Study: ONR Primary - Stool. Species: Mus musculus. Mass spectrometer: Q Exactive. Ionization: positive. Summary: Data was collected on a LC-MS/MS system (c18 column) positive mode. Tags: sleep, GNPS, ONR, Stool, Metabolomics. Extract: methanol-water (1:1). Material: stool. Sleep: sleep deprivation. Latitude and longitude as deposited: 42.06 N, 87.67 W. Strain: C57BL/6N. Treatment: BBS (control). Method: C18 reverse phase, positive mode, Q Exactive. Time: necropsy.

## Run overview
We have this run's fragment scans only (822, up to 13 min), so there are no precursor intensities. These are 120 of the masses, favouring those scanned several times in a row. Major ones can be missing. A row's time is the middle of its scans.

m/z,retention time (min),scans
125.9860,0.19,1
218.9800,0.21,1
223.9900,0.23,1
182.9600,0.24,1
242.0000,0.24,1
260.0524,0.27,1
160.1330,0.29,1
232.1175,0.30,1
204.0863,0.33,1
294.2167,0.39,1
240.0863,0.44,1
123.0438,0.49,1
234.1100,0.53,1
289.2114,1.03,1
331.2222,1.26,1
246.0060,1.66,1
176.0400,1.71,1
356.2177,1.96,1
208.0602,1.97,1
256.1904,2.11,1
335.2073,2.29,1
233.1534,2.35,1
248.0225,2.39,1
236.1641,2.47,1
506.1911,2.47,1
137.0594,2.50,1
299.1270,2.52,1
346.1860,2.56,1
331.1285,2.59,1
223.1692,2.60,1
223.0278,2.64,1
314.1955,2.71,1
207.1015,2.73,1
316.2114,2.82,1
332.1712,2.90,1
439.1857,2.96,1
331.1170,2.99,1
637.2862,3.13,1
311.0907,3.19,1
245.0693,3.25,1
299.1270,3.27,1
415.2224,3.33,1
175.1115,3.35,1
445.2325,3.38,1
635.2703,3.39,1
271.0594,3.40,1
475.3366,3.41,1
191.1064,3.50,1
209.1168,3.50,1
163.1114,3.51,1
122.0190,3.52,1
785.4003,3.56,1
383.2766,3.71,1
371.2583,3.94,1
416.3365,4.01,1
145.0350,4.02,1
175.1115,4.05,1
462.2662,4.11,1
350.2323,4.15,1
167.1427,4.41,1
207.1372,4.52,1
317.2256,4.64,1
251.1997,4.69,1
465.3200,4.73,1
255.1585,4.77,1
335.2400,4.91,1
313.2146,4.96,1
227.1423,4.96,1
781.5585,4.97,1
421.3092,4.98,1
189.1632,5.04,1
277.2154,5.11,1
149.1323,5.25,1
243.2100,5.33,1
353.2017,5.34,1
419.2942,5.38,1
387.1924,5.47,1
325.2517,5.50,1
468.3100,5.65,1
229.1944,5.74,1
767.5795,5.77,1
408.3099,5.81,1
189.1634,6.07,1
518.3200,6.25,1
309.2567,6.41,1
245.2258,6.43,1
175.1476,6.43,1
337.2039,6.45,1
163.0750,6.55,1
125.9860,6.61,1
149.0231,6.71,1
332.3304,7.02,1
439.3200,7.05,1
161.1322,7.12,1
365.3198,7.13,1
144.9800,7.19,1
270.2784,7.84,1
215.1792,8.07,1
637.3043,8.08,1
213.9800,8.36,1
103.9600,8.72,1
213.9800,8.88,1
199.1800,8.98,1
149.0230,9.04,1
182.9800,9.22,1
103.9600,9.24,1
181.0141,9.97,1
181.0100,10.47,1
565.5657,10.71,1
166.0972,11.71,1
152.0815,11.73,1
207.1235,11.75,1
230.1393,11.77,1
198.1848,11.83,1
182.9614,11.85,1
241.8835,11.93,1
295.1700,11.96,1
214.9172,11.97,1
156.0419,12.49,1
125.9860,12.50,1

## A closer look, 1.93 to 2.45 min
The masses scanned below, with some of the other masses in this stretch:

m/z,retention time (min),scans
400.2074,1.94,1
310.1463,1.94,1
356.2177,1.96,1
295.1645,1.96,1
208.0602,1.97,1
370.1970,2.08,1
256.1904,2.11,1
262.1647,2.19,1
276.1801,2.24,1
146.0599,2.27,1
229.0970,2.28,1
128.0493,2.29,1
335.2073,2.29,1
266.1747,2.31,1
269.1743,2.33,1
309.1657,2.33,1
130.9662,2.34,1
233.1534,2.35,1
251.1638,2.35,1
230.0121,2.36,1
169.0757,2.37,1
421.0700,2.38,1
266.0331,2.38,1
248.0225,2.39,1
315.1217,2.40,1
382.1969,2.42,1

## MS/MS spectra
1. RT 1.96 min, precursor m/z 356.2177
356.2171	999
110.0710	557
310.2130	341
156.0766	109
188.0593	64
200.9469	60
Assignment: The ion is C17H30N3O5+. Class: Carboxylic acids and derivatives.
Ranked candidates for C17H29N3O5 [M+H]+: N(alpha)-acetyl-N(tele)-(1,4-dihydroxynonan-3-yl)-histidine, CCCCCC(O)C(CCO)n1cnc(CC(NC(C)=O)C(=O)O)c1, p=0.11; something else, p=0.89
Peaks: 110.0710 = C5H8N3+; 156.0766 = C6H10N3O2+; 310.2130 = C16H28N3O3+ (loss of CH2O2); 356.2171 = precursor

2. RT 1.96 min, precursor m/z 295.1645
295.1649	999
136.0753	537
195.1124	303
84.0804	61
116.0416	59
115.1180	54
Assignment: Ion C15H23N2O4+, likely [M+H]+ of C15H22N2O4; structure open.
Ranked candidates for C15H22N2O4 [M+H]+: H-Tyr-Ile-OH, CCC(C)C(NC(=O)C(N)Cc1ccc(O)cc1)C(=O)O, p=0.17; something else, p=0.83
Peaks: 84.0804 = C5H10N+; 136.0753 = C8H10NO+ (loss of C7H13NO3); 195.1124 = C10H15N2O2+ (loss of C5H8O2); 295.1649 = precursor

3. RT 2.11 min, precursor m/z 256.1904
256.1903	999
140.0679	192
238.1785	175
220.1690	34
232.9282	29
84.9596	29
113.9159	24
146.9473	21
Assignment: The ion is C14H26NO3+. This scan alone may not settle the call.

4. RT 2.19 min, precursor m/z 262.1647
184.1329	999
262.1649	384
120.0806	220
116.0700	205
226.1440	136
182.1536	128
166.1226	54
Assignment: The ion is C12H24NO5+.
Peaks: 116.0700 = C5H10NO2+ (loss of C7H14O3); 120.0806 = C8H10N+; 166.1226 = C10H16NO+; 182.1536 = C11H20NO+ (loss of CH4O4); 184.1329 = C10H18NO2+ (loss of C2H6O3); 226.1440 = C12H20NO3+ (loss of 2 H2O); 262.1649 = precursor

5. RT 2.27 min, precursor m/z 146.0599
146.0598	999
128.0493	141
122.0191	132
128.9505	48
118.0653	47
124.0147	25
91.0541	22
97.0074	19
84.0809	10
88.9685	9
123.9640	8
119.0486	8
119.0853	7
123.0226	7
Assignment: The ion is C9H8NO+.

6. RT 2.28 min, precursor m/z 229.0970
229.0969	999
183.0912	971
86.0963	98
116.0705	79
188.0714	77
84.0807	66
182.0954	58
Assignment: Ion formula probably C13H13N2O2+.
Ranked candidates for C13H12N2O2 [M+H]+: CC1=NC(C(=O)O)Cc2c1[nH]c1ccccc21, p=0.32; something else, p=0.68
Peaks: 183.0912 = C12H11N2+ (loss of CH2O2); 229.0969 = precursor

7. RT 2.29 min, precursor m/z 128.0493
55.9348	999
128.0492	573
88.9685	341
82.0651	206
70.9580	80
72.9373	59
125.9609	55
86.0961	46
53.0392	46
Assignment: The ion is C9H6N+. Another ion of the same compound would help confirm this. Much of the strong signal is not assigned to this ion.

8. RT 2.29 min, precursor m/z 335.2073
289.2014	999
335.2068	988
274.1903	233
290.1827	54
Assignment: Neutral losses: CH2O2 to 289.2014. Ranked ion formulas (unconfirmed): C17H27N4O3+, score 0.90. Top candidate: [M+H]+ of C17H26N4O3. Assuming C17H27N4O3+: assigned ions: 289.2014 C16H25N4O+, 274.1903 C16H24N3O+.

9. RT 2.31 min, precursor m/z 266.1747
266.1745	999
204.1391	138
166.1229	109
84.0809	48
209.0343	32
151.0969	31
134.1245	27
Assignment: Ion formula probably C15H24NO3+. This scan alone may not settle the call.

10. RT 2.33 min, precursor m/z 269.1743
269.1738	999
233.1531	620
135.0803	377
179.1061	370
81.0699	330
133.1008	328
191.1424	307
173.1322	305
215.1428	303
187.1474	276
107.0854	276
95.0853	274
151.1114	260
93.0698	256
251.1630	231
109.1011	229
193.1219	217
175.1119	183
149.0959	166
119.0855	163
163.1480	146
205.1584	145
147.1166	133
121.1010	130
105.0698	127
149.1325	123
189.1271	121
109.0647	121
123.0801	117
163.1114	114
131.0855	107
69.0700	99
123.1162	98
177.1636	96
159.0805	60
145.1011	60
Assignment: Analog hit: Dihydroartemisinin | CC1CCC2C(C)C(O)OC3OC4(C)CCC1C32OO4 | [M+H-H2O]+ | delta +2.0157 | +H2. That gives C15H25O4+. The formula is firmer than the structure.
Peaks: 69.0700 = C5H9+; 81.0699 = C6H9+ (loss of C9H16O4); 93.0698 = C7H9+ (loss of C8H16O4); 95.0853 = C7H11+ (loss of C8H14O4); 105.0698 = C8H9+ (loss of C7H16O4); 107.0854 = C8H11+ (loss of C7H14O4); 109.0647 = C7H9O+ (loss of C8H16O3); 109.1011 = C8H13+ (loss of C7H12O4); 119.0855 = C9H11+ (loss of C6H14O4); 121.1010 = C9H13+ (loss of C6H12O4); 123.0801 = C8H11O+ (loss of C7H14O3); 123.1162 = C9H15+ (loss of C6H10O4); 131.0855 = C10H11+; 133.1008 = C10H13+ (loss of C5H12O4); 135.0803 = C9H11O+ (loss of C6H14O3); 145.1011 = C11H13+; 147.1166 = C11H15+ (loss of C4H10O4); 149.0959 = C10H13O+ (loss of C5H12O3); 149.1325 = C11H17+ (loss of C4H8O4); 151.1114 = C10H15O+ (loss of C5H10O3); 163.1114 = C11H15O+ (loss of C4H10O3); 163.1480 = C12H19+ (loss of C3H6O4); 173.1322 = C13H17+; 175.1119 = C12H15O+; 187.1474 = C14H19+; 189.1271 = C13H17O+; 191.1424 = C13H19O+ (loss of C2H6O3); 193.1219 = C12H17O2+ (loss of C3H8O2); 205.1584 = C14H21O+ (loss of CH2O2 + H2O); 215.1428 = C15H19O+ (loss of 3 H2O); 233.1531 = C15H21O2+ (loss of 2 H2O); 251.1630 = C15H23O3+ (loss of H2O); 269.1738 = precursor

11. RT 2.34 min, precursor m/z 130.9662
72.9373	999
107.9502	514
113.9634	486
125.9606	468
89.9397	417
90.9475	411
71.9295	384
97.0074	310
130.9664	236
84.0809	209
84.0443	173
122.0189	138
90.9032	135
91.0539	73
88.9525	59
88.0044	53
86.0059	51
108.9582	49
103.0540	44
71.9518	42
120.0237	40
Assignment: Reads as inorganic or metal-containing ion.

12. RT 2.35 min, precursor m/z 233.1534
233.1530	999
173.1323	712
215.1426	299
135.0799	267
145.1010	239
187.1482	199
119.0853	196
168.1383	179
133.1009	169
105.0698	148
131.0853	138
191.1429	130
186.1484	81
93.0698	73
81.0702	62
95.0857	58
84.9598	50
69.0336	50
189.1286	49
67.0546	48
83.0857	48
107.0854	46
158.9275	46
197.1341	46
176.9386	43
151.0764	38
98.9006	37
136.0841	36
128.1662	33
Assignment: The ion is C15H21O2+.
Peaks: 67.0546 = C5H7+ (loss of C10H14O2); 69.0336 = C4H5O+ (loss of C11H16O); 81.0702 = C6H9+ (loss of C9H12O2); 83.0857 = C6H11+ (loss of C9H10O2); 93.0698 = C7H9+ (loss of C8H12O2); 95.0857 = C7H11+ (loss of C8H10O2); 105.0698 = C8H9+ (loss of C7H12O2); 107.0854 = C8H11+ (loss of C7H10O2); 119.0853 = C9H11+ (loss of C6H10O2); 131.0853 = C10H11+ (loss of C5H10O2); 133.1009 = C10H13+ (loss of C5H8O2); 135.0799 = C9H11O+ (loss of C6H10O); 145.1010 = C11H13+ (loss of C4H8O2); 173.1323 = C13H17+ (loss of C2H4O2); 187.1482 = C14H19+ (loss of CH2O2); 191.1429 = C13H19O+ (loss of C2H2O); 215.1426 = C15H19O+ (loss of H2O); 233.1530 = precursor

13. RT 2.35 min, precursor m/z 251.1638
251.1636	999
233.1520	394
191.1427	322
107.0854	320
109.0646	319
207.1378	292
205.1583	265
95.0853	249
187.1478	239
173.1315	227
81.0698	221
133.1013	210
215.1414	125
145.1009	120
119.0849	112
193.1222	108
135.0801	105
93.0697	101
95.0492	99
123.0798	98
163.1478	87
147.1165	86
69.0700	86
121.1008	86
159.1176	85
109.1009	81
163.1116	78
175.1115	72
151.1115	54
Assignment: The ion is C15H23O3+.
Peaks: 69.0700 = C5H9+ (loss of C10H14O3); 81.0698 = C6H9+ (loss of C9H14O3); 93.0697 = C7H9+ (loss of C8H14O3); 95.0492 = C6H7O+ (loss of C9H16O2); 95.0853 = C7H11+ (loss of C8H12O3); 107.0854 = C8H11+ (loss of C7H12O3); 109.0646 = C7H9O+ (loss of C8H14O2); 109.1009 = C8H13+ (loss of C7H10O3); 119.0849 = C9H11+ (loss of C6H12O3); 121.1008 = C9H13+ (loss of C6H10O3); 123.0798 = C8H11O+ (loss of C7H12O2); 133.1013 = C10H13+ (loss of C5H10O3); 135.0801 = C9H11O+ (loss of C6H12O2); 145.1009 = C11H13+ (loss of C4H10O3); 147.1165 = C11H15+ (loss of C4H8O3); 151.1115 = C10H15O+ (loss of C5H8O2); 163.1116 = C11H15O+ (loss of C4H8O2); 163.1478 = C12H19+ (loss of C3H4O3); 173.1315 = C13H17+ (loss of C2H6O3); 175.1115 = C12H15O+ (loss of C3H8O2); 187.1478 = C14H19+ (loss of CH2O2 + H2O); 191.1427 = C13H19O+ (loss of C2H4O2); 193.1222 = C12H17O2+ (loss of C3H6O); 205.1583 = C14H21O+ (loss of CH2O2); 207.1378 = C13H19O2+ (loss of C2H4O); 251.1636 = precursor

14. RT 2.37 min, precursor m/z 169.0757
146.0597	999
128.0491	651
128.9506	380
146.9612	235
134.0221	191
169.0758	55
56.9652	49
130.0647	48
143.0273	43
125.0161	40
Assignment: Reads as calcium adduct ion (CaC5H13N4+).

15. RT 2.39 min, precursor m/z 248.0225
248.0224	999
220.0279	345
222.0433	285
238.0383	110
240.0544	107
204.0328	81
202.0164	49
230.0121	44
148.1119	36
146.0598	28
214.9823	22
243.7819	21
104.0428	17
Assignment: Reads as calcium adduct ion (CaC10H10NO4+).

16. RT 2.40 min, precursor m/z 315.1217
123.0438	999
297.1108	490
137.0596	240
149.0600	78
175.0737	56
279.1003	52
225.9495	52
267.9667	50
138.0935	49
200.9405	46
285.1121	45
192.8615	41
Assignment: Ion C18H19O5+, likely [M+H]+ of C18H18O5; structure open.
Peaks: 123.0438 = C7H7O2+ (loss of C11H12O3); 137.0596 = C8H9O2+ (loss of C10H10O3); 149.0600 = C9H9O2+ (loss of C9H10O3); 279.1003 = C18H15O3+ (loss of 2 H2O); 285.1121 = C17H17O4+ (loss of CH2O); 297.1108 = C18H17O4+ (loss of H2O)

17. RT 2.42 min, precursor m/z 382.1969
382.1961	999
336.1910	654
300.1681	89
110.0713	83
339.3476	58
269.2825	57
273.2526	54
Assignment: Ion C18H28N3O6+, likely [M+H]+ of C18H27N3O6; structure open. This scan alone may not settle the call.
Peaks: 110.0713 = C5H8N3+; 300.1681 = C14H24N2O5+•; 336.1910 = C17H26N3O4+ (loss of CH2O2); 382.1961 = precursor

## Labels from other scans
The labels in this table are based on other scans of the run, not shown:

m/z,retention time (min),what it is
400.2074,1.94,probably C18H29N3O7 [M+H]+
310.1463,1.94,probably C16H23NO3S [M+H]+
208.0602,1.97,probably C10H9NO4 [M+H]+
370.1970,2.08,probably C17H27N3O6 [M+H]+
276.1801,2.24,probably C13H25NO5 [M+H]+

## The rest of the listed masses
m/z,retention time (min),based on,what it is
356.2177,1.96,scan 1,C17H30N3O5+
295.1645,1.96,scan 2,probably C15H22N2O4 [M+H]+
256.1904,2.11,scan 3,probably C14H26NO3+
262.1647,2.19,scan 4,C12H24NO5+
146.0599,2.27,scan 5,probably C9H8NO+
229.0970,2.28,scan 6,tentatively C13H13N2O2+
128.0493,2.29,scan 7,probably C9H6N+ (the spectrum may be mixed)
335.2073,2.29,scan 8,unassigned
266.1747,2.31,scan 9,tentatively C15H24NO3+
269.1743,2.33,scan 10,C15H25O4+
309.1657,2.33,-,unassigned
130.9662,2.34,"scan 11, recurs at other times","probably an inorganic or metal-containing ion (perhaps background, or a peak's tail)"
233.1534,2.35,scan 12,C15H21O2+
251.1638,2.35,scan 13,C15H23O3+
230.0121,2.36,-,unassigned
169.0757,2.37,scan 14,probably a calcium adduct ion
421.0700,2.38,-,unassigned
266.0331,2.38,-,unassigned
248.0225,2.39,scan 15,probably a calcium adduct ion
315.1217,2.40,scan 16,probably C18H18O5 [M+H]+
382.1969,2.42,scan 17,probably C18H27N3O6 [M+H]+